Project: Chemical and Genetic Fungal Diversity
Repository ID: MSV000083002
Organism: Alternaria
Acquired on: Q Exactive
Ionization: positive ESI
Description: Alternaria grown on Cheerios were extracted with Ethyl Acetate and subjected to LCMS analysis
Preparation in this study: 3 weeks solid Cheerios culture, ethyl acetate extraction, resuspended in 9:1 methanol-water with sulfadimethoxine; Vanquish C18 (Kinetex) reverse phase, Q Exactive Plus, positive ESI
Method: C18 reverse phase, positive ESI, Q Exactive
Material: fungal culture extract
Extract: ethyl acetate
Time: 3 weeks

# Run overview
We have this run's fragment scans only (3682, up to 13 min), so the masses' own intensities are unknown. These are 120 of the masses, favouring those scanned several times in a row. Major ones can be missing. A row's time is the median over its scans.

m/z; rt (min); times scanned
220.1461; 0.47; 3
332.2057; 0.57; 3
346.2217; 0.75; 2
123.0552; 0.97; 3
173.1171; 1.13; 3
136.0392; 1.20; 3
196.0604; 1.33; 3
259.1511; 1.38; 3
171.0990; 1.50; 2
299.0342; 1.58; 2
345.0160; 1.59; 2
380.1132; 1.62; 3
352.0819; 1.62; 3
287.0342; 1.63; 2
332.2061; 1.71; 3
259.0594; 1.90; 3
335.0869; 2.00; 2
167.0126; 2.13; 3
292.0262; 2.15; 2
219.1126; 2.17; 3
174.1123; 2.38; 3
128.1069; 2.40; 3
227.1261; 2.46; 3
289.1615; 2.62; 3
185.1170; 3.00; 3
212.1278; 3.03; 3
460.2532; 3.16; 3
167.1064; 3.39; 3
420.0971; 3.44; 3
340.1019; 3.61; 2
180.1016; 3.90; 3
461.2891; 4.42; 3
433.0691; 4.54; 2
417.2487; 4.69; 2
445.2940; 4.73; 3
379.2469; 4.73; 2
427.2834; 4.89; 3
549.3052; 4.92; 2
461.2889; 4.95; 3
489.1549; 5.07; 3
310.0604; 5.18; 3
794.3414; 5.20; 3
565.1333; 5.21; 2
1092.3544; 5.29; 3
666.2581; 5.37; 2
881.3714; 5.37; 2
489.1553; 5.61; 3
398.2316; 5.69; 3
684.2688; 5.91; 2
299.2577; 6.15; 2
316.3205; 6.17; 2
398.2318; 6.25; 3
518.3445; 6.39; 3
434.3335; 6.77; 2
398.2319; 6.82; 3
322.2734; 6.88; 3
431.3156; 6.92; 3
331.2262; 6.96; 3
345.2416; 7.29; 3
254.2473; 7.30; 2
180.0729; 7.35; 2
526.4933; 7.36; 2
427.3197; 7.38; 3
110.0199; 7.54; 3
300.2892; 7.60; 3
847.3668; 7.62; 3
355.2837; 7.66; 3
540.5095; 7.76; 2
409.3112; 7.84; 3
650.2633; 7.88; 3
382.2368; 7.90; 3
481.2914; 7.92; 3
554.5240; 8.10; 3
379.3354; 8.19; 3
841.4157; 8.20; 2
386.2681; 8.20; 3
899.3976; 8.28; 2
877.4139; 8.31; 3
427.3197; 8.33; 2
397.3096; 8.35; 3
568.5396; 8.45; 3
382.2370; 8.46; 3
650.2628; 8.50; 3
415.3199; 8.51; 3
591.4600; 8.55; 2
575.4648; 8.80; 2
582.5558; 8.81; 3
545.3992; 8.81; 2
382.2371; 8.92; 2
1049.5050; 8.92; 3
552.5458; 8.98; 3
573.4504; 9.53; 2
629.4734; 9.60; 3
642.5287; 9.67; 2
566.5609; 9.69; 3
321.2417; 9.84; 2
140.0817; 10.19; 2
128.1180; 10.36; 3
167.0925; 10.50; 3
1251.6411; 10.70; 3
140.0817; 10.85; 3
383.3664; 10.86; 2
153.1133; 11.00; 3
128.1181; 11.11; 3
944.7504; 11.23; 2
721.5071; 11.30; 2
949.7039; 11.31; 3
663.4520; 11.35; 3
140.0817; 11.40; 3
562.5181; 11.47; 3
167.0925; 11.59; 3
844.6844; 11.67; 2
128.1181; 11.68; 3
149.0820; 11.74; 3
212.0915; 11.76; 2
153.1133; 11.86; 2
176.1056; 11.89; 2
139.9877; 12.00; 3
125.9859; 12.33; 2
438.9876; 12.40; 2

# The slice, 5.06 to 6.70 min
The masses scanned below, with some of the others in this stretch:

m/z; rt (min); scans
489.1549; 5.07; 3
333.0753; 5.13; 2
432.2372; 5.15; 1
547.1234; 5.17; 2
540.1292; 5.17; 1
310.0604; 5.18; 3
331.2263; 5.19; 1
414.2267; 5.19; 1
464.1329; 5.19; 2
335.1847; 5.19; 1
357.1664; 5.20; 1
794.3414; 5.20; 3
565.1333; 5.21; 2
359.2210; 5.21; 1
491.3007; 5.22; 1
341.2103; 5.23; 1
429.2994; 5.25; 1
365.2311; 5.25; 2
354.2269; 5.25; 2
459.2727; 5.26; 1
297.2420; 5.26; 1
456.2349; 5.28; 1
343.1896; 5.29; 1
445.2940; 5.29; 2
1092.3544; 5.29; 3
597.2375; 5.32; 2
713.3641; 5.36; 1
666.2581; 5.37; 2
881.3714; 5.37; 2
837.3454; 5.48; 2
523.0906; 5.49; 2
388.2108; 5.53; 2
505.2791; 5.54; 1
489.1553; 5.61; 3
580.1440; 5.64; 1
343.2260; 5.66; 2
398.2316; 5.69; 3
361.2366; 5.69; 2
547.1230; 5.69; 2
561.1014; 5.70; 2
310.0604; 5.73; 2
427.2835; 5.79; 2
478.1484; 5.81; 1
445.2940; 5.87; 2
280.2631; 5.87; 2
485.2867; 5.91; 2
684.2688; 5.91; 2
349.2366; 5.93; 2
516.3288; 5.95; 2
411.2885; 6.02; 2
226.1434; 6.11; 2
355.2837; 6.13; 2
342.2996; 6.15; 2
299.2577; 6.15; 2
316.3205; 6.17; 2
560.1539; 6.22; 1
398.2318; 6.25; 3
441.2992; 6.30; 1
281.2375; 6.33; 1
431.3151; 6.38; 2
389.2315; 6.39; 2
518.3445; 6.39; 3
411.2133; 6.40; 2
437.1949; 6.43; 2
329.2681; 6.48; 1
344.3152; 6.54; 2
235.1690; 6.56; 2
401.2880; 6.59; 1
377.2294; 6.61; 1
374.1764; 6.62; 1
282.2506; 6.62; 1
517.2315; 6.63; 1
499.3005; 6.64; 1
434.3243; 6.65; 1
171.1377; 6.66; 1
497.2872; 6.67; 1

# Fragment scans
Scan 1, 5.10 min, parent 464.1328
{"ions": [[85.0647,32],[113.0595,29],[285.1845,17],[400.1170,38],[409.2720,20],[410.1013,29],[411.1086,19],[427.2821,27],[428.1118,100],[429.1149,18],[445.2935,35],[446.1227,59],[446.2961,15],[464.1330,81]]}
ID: Likely formula C25H21NO8 ([M+H]+, ion C25H22NO8+). Estimated probability 0.95.
Ranked candidates for C25H21NO8 [M+H]+: 5% Cc1cc2cc3c(c(O)c2c(=O)[nH]1)-c1c(c(O)c2oc4c(c(=O)c2c1O)C(O)CCC4O)CC3 (in silico); 5% COc1c2c(c(O)c3c(=O)c4c(oc13)C(O)CCC4O)-c1c(cc3cc[nH]c(=O)c3c1O)CC2 (in silico); 90% something else
Peak assignments: 85.0647 = C5H9O+; 113.0595 = C6H9O2+; 400.1170 = C24H18NO5+ (CH2O2 + H2O lost); 410.1013 = C25H16NO5+ (3 H2O lost); 411.1086 = C25H17NO5+•; 428.1118 = C25H18NO6+ (2 H2O lost); 446.1227 = C25H20NO7+ (H2O lost); 464.1330 = C25H22NO8+ precursor

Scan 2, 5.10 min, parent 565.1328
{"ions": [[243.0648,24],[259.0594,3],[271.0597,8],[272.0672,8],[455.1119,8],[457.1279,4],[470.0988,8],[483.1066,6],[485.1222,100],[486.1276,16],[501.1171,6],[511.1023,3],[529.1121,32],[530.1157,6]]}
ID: Likely formula C29H24O12 ([M+H]+, ion C29H25O12+). Estimated probability 0.99.
Ranked candidates for C29H24O12 [M+H]+: 13% COc1cc(O)c(C(=O)O)c(-c2c(C)cc(O)c(O)c2-c2c(O)c(O)cc(C)c2-c2cc(O)cc(O)c2C(=O)O)c1 (in silico); 87% something else
Peak assignments: 243.0648 = C14H11O4+; 271.0597 = C15H11O5+; 455.1119 = C27H19O7+; 483.1066 = C28H19O8+; 485.1222 = C28H21O8+ (CH4O4 lost); 501.1171 = C28H21O9+ (CH2O2 + H2O lost); 529.1121 = C29H21O10+ (2 H2O lost)

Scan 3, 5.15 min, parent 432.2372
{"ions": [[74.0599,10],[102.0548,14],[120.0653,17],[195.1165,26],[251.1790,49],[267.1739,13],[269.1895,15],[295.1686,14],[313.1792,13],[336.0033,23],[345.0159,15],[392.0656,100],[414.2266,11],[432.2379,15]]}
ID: Ion formula C24H34NO6+; adduct and structure open. Estimated probability 0.98.
Peak assignments: 74.0599 = C3H8NO+; 102.0548 = C4H8NO2+; 120.0653 = C4H10NO3+; 195.1165 = C15H15+; 251.1790 = C19H23+; 267.1739 = C19H23O+; 269.1895 = C19H25O+; 295.1686 = C20H23O2+; 313.1792 = C20H25O3+; 414.2266 = C24H32NO5+ (H2O lost); 432.2379 = C24H34NO6+ precursor

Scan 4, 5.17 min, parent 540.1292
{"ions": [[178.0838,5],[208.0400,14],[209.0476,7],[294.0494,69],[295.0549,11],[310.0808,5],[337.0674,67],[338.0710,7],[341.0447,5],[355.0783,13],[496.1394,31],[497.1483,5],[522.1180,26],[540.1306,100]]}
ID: Precursor loses H2O to 522.1180, CO2 to 496.1394. Formula: undetermined. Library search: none.

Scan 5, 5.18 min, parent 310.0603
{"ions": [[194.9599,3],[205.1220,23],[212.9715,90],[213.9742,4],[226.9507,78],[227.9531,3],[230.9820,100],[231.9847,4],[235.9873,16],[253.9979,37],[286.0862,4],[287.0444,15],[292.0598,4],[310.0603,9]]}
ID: Likely inorganic or metal-containing ion. Estimated probability 0.80.

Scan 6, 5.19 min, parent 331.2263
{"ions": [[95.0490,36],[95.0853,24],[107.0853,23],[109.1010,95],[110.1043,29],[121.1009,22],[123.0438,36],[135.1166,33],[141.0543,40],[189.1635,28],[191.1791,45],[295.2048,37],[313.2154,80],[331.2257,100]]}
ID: Ion formula C21H31O3+; adduct and structure open. Estimated probability 1.00. Class: Prenol lipids.
Peak assignments: 95.0490 = C6H7O+; 95.0853 = C7H11+; 107.0853 = C8H11+; 109.1010 = C8H13+; 123.0438 = C7H7O2+; 135.1166 = C10H15+; 141.0543 = C7H9O3+; 189.1635 = C14H21+; 191.1791 = C14H23+; 295.2048 = C21H27O+ (2 H2O lost); 313.2154 = C21H29O2+ (H2O lost); 331.2257 = C21H31O3+ precursor

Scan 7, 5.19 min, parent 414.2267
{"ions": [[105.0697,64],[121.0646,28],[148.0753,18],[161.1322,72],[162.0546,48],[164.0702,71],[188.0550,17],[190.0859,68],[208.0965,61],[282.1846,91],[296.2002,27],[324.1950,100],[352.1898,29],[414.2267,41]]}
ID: Likely formula C24H31NO5 ([M+H]+, ion C24H32NO5+). Estimated probability 0.80.
Peak assignments: 105.0697 = C8H9+; 121.0646 = C8H9O+; 148.0753 = C9H10NO+; 161.1322 = C12H17+; 162.0546 = C9H8NO2+; 164.0702 = C9H10NO2+; 188.0550 = C7H10NO5+; 190.0859 = C11H12NO2+; 208.0965 = C11H14NO3+; 282.1846 = C19H24NO+; 296.2002 = C20H26NO+; 324.1950 = C21H26NO2+ (C3H6O3 lost); 352.1898 = C22H26NO3+ (C2H6O2 lost); 414.2267 = C24H32NO5+ precursor

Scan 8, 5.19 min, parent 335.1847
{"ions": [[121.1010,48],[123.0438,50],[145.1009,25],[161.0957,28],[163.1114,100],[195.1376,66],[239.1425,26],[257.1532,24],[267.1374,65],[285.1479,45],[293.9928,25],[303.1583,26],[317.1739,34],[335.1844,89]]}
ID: Ion formula C19H27O5+; adduct and structure open. Estimated probability 1.00.
Peak assignments: 123.0438 = C7H7O2+; 145.1009 = C11H13+; 161.0957 = C11H13O+; 163.1114 = C11H15O+; 195.1376 = C12H19O2+; 239.1425 = C17H19O+; 257.1532 = C17H21O2+ (C2H6O3 lost); 267.1374 = C18H19O2+; 285.1479 = C18H21O3+; 303.1583 = C18H23O4+ (CH4O lost); 317.1739 = C19H25O4+ (H2O lost); 335.1844 = C19H27O5+ precursor

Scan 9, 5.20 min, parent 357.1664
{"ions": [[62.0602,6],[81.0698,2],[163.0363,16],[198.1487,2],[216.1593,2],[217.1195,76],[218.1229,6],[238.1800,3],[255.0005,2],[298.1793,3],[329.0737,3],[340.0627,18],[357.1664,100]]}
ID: Likely formula C19H26O5 ([M+Na]+, ion C19H26NaO5+). Estimated probability 0.88.
Peak assignments: 163.0363 = C7H8NaO3+; 217.1195 = C12H18NaO2+; 357.1664 = C19H26NaO5+ precursor

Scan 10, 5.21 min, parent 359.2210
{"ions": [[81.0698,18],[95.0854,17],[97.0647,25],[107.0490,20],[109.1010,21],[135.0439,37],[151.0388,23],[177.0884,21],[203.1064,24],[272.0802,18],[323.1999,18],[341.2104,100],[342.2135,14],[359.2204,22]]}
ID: Ion formula C22H31O4+; adduct and structure open. Estimated probability 1.00.
Peak assignments: 81.0698 = C6H9+; 95.0854 = C7H11+; 97.0647 = C6H9O+; 107.0490 = C7H7O+; 109.1010 = C8H13+; 135.0439 = C8H7O2+; 151.0388 = C8H7O3+; 203.1064 = C13H15O2+; 323.1999 = C22H27O2+ (2 H2O lost); 341.2104 = C22H29O3+ (H2O lost); 359.2204 = C22H31O4+ precursor

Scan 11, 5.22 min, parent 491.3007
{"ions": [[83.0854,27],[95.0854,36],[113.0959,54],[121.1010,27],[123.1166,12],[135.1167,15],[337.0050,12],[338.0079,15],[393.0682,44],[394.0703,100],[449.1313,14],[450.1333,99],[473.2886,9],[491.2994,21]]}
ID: Best ion formula, uncertain: C28H43O7+. A better scan would help confirm this. Much of the strong signal is not assigned to this ion.

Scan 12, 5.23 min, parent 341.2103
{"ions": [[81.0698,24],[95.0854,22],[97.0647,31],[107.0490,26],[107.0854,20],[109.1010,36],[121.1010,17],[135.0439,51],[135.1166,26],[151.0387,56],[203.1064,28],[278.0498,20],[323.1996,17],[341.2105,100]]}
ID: Ion formula C22H29O3+; adduct and structure open. Estimated probability 1.00.
Peak assignments: 81.0698 = C6H9+; 95.0854 = C7H11+; 97.0647 = C6H9O+; 107.0490 = C7H7O+; 107.0854 = C8H11+; 109.1010 = C8H13+; 135.0439 = C8H7O2+; 135.1166 = C10H15+; 151.0387 = C8H7O3+; 203.1064 = C13H15O2+; 323.1996 = C22H27O2+ (H2O lost); 341.2105 = C22H29O3+ precursor

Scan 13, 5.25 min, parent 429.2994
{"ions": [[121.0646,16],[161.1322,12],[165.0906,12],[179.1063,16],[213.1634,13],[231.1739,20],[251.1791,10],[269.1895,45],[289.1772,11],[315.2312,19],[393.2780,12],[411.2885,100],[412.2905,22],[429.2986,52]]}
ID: Ion formula C27H41O4+; adduct and structure open. Estimated probability 1.00.
Peak assignments: 121.0646 = C8H9O+; 161.1322 = C12H17+; 165.0906 = C10H13O2+; 179.1063 = C11H15O2+; 213.1634 = C16H21+; 231.1739 = C16H23O+; 251.1791 = C19H23+; 269.1895 = C19H25O+; 315.2312 = C21H31O2+; 393.2780 = C27H37O2+ (2 H2O lost); 411.2885 = C27H39O3+ (H2O lost); 429.2986 = C27H41O4+ precursor

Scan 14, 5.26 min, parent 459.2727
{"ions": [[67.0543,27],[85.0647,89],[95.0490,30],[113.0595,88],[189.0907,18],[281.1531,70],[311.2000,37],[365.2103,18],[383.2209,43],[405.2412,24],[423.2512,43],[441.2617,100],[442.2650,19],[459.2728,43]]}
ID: Ion formula C27H39O6+; adduct and structure open. Estimated probability 1.00.
Peak assignments: 67.0543 = C5H7+; 85.0647 = C5H9O+; 95.0490 = C6H7O+; 113.0595 = C6H9O2+; 189.0907 = C12H13O2+; 281.1531 = C19H21O2+; 311.2000 = C21H27O2+; 365.2103 = C24H29O3+; 383.2209 = C24H31O4+ (C3H8O2 lost); 405.2412 = C27H33O3+ (3 H2O lost); 423.2512 = C27H35O4+ (2 H2O lost); 441.2617 = C27H37O5+ (H2O lost); 459.2728 = C27H39O6+ precursor

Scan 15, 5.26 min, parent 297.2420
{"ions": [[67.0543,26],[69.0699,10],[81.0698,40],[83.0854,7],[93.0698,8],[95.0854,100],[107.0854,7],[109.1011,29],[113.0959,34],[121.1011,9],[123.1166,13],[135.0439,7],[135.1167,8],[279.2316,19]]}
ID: Ion formula C18H33O3+; adduct and structure open. Estimated probability 1.00.
Peak assignments: 67.0543 = C5H7+; 69.0699 = C5H9+; 81.0698 = C6H9+; 83.0854 = C6H11+; 93.0698 = C7H9+; 95.0854 = C7H11+; 107.0854 = C8H11+; 109.1011 = C8H13+; 113.0959 = C7H13O+; 123.1166 = C9H15+; 135.1167 = C10H15+; 279.2316 = C18H31O2+ (H2O lost)

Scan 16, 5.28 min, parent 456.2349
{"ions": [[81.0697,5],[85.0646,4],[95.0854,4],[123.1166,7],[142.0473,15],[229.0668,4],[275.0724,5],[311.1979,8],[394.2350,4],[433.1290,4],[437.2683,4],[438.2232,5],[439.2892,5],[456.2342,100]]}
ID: Likely formula C24H35NO6 ([M+Na]+, ion C24H35NNaO6+). Estimated probability 0.96.
Peak assignments: 81.0697 = C6H9+; 85.0646 = C5H9O+; 95.0854 = C7H11+; 123.1166 = C9H15+; 142.0473 = C4H9NNaO3+; 311.1979 = C19H28NaO2+; 394.2350 = C23H33NNaO3+ (CH2O3 lost); 438.2232 = C24H33NNaO5+ (H2O lost); 456.2342 = C24H35NNaO6+ precursor

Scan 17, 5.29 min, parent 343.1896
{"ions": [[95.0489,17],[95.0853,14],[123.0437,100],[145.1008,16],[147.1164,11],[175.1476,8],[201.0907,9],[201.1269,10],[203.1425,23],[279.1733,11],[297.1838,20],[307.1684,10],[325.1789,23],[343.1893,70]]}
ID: Ion formula C21H27O4+; adduct and structure open. Estimated probability 1.00.
Peak assignments: 95.0489 = C6H7O+; 95.0853 = C7H11+; 123.0437 = C7H7O2+; 145.1008 = C11H13+; 147.1164 = C11H15+; 175.1476 = C13H19+; 201.0907 = C13H13O2+; 201.1269 = C14H17O+; 203.1425 = C14H19O+; 279.1733 = C20H23O+ (CH2O2 + H2O lost); 297.1838 = C20H25O2+ (CH2O2 lost); 307.1684 = C21H23O2+ (2 H2O lost); 325.1789 = C21H25O3+ (H2O lost); 343.1893 = C21H27O4+ precursor

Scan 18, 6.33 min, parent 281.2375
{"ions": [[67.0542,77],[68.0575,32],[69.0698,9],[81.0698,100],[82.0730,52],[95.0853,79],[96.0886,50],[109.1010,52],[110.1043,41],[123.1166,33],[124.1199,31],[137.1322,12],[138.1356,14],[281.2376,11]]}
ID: Small ions: 81.0698 C6H9+, 69.0698 C5H9+, 67.0542 C5H7+. Formula: undetermined. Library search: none.

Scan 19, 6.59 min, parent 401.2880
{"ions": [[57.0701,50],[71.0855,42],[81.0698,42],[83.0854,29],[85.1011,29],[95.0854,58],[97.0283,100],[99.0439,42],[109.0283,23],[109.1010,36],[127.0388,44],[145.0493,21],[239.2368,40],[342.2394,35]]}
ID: Ion formula C22H41O6+; adduct and structure open. Estimated probability 1.00.
Peak assignments: 57.0701 = C4H9+; 71.0855 = C5H11+; 81.0698 = C6H9+; 83.0854 = C6H11+; 85.1011 = C6H13+; 95.0854 = C7H11+; 97.0283 = C5H5O2+; 99.0439 = C5H7O2+; 109.0283 = C6H5O2+; 109.1010 = C8H13+; 127.0388 = C6H7O3+; 145.0493 = C6H9O4+; 239.2368 = C16H31O+

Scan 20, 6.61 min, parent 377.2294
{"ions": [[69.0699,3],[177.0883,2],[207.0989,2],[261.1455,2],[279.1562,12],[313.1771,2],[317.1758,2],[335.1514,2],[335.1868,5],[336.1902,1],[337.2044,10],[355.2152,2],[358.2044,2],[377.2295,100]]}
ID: Likely formula C20H34O5 ([M+Na]+, ion C20H34NaO5+). Estimated probability 0.90.
Ranked candidates for C20H34O5 [M+Na]+: 7% CCC1OC(=O)C(C)=CC(C)C(O)C(C)CCC(=O)C(C)C(O)C1C; 6% CCC1OC(=O)C(C)C(O)C(C)C(O)C(C)CCC(=O)C(C)=CC1C; 87% something else
Peak assignments: 69.0699 = C5H9+; 177.0883 = C9H14NaO2+; 207.0989 = C10H16NaO3+; 261.1455 = C14H22NaO3+; 279.1562 = C14H24NaO4+ (C6H10O lost); 377.2295 = C20H34NaO5+ precursor

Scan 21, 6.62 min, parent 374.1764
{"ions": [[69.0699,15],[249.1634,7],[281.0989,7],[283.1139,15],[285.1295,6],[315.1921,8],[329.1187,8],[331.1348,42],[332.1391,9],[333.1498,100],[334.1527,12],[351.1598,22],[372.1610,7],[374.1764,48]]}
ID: Likely metal adduct ion. Estimated probability 0.58.

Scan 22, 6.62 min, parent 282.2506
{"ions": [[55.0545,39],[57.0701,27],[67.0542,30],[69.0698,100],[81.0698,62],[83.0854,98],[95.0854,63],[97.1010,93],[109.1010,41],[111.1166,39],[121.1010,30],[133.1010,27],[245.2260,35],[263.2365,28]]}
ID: Best ion formula, uncertain: C18H33O2+. What was isolated is the M+1 isotope of that ion. Estimated probability 0.79.

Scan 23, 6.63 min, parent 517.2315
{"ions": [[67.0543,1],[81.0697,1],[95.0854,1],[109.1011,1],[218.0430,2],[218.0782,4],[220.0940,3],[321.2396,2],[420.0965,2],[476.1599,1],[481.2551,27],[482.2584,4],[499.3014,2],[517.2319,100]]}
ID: Likely formula C27H39ClO6 ([M+Na]+, ion C27H39ClNaO6+). Estimated probability 0.79.
Peak assignments: 81.0697 = C6H9+; 95.0854 = C7H11+; 321.2396 = C18H34NaO3+; 481.2551 = C27H38NaO6+ (HCl lost); 517.2319 = C27H39ClNaO6+ precursor

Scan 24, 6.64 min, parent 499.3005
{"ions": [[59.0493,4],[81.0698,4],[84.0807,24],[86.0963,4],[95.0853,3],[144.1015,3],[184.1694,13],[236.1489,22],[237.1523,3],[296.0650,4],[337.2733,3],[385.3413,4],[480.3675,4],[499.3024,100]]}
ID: Small ions: 144.1015 C7H14NO2+, 95.0853 C7H11+, 86.0963 C5H12N+, 84.0807 C5H10N+, 81.0698 C6H9+, 59.0493 C3H7O+. Often a marker: 86.0963 (leucine or isoleucine immonium), 84.0807 (lysine or pipecolate immonium); isomers are possible. Ranked ion formulas (unconfirmed): C25H43N2O8+ 0.27. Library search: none.

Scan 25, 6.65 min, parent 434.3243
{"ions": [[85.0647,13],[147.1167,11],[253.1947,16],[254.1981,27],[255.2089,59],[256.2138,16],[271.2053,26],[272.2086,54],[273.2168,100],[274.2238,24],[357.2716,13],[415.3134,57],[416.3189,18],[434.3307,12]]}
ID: Small ions: 147.1167 C11H15+, 85.0647 C5H9O+. Formula: undetermined. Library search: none.

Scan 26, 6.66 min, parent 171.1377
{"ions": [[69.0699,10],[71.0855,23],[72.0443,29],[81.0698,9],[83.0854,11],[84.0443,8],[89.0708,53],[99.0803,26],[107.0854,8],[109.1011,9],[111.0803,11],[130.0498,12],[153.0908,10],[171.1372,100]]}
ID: Likely formula C10H18O2 ([M+H]+, ion C10H19O2+).

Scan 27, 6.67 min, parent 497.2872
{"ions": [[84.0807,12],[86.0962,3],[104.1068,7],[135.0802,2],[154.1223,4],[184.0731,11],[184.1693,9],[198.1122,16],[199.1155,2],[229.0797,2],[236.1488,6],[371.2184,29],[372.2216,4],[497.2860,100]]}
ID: Small ions: 154.1223 C9H16NO+, 135.0802 C9H11O+, 104.1068 C5H14NO+, 86.0962 C5H12N+, 84.0807 C5H10N+. Often a marker: 104.1068 (choline), 84.0807 (lysine or pipecolate immonium); isomers are possible. Formula: undetermined. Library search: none.

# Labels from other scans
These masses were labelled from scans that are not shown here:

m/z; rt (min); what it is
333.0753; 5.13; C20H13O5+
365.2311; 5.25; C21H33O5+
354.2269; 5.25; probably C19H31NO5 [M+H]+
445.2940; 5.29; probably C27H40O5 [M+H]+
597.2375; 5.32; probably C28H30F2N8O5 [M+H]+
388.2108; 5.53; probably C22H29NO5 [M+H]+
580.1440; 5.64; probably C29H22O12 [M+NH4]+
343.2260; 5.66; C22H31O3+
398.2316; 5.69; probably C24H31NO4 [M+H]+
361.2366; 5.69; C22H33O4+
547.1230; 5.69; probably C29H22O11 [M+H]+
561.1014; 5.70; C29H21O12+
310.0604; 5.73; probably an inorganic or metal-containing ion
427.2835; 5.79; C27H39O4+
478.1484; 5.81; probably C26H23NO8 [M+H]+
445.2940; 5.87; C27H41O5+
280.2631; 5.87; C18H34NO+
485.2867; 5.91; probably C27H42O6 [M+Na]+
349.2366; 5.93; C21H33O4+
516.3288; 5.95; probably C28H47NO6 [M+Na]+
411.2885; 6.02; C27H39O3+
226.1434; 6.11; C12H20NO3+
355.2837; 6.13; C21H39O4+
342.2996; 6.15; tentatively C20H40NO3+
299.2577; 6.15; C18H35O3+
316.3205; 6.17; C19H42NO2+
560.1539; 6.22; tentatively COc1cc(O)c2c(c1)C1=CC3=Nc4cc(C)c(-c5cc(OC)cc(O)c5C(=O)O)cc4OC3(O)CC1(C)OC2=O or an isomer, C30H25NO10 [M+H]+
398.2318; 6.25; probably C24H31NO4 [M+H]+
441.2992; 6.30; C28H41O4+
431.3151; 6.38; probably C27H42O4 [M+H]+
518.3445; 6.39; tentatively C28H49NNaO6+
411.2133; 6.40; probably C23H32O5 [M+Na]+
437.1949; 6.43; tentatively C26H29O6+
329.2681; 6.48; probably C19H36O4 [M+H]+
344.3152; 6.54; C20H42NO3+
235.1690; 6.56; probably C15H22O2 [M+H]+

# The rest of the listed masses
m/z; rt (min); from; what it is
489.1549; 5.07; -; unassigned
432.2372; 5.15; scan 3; C24H34NO6+
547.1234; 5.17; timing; probably [M+H-H2O]+ of the molecule that gives 565.1333 (C29H24O12)
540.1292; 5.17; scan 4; unassigned
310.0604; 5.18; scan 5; probably an inorganic or metal-containing ion
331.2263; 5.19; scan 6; C21H31O3+
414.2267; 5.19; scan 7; probably C24H31NO5 [M+H]+
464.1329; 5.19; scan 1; probably C25H21NO8 [M+H]+
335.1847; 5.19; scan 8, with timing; probably [M+H]+ of the molecule that gives 357.1664 (C19H26O5)
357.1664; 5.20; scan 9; probably C19H26O5 [M+Na]+
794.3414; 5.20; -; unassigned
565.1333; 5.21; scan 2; probably C29H24O12 [M+H]+
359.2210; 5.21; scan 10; C22H31O4+
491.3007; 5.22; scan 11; tentatively C28H43O7+ (the spectrum may be mixed)
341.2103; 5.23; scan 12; C22H29O3+
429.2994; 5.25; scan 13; C27H41O4+
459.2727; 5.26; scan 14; C27H39O6+
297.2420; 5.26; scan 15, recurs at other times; C18H33O3+ (perhaps background, or a peak's tail)
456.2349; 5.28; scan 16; probably C24H35NO6 [M+Na]+
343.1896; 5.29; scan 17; C21H27O4+
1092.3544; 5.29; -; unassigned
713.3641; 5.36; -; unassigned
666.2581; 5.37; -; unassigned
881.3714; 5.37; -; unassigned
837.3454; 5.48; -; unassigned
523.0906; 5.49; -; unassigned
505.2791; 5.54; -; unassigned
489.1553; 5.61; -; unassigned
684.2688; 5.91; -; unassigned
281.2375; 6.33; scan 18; unassigned
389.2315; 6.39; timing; probably [M+H]+ of the molecule that gives 411.2133 (C23H32O5)
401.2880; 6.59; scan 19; C22H41O6+
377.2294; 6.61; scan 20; probably C20H34O5 [M+Na]+
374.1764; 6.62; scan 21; probably a metal adduct ion
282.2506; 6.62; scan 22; perhaps an isotope peak of C18H33O2+
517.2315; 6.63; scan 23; probably C27H39ClO6 [M+Na]+
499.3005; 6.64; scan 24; unassigned
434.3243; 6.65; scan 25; unassigned
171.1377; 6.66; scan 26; probably C10H18O2 [M+H]+
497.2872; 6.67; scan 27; unassigned

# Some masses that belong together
- At 5.20 min, 2 masses probably come from one molecule, C19H26O5: 357.1664 [M+Na]+ and 335.1847 [M+H]+.
- At 5.21 min, 2 masses probably come from one molecule, C29H24O12: 565.1333 [M+H]+ and 547.1234 [M+H-H2O]+.
- At 6.40 min, 2 masses probably come from one molecule, C23H32O5: 411.2133 [M+Na]+ and 389.2315 [M+H]+.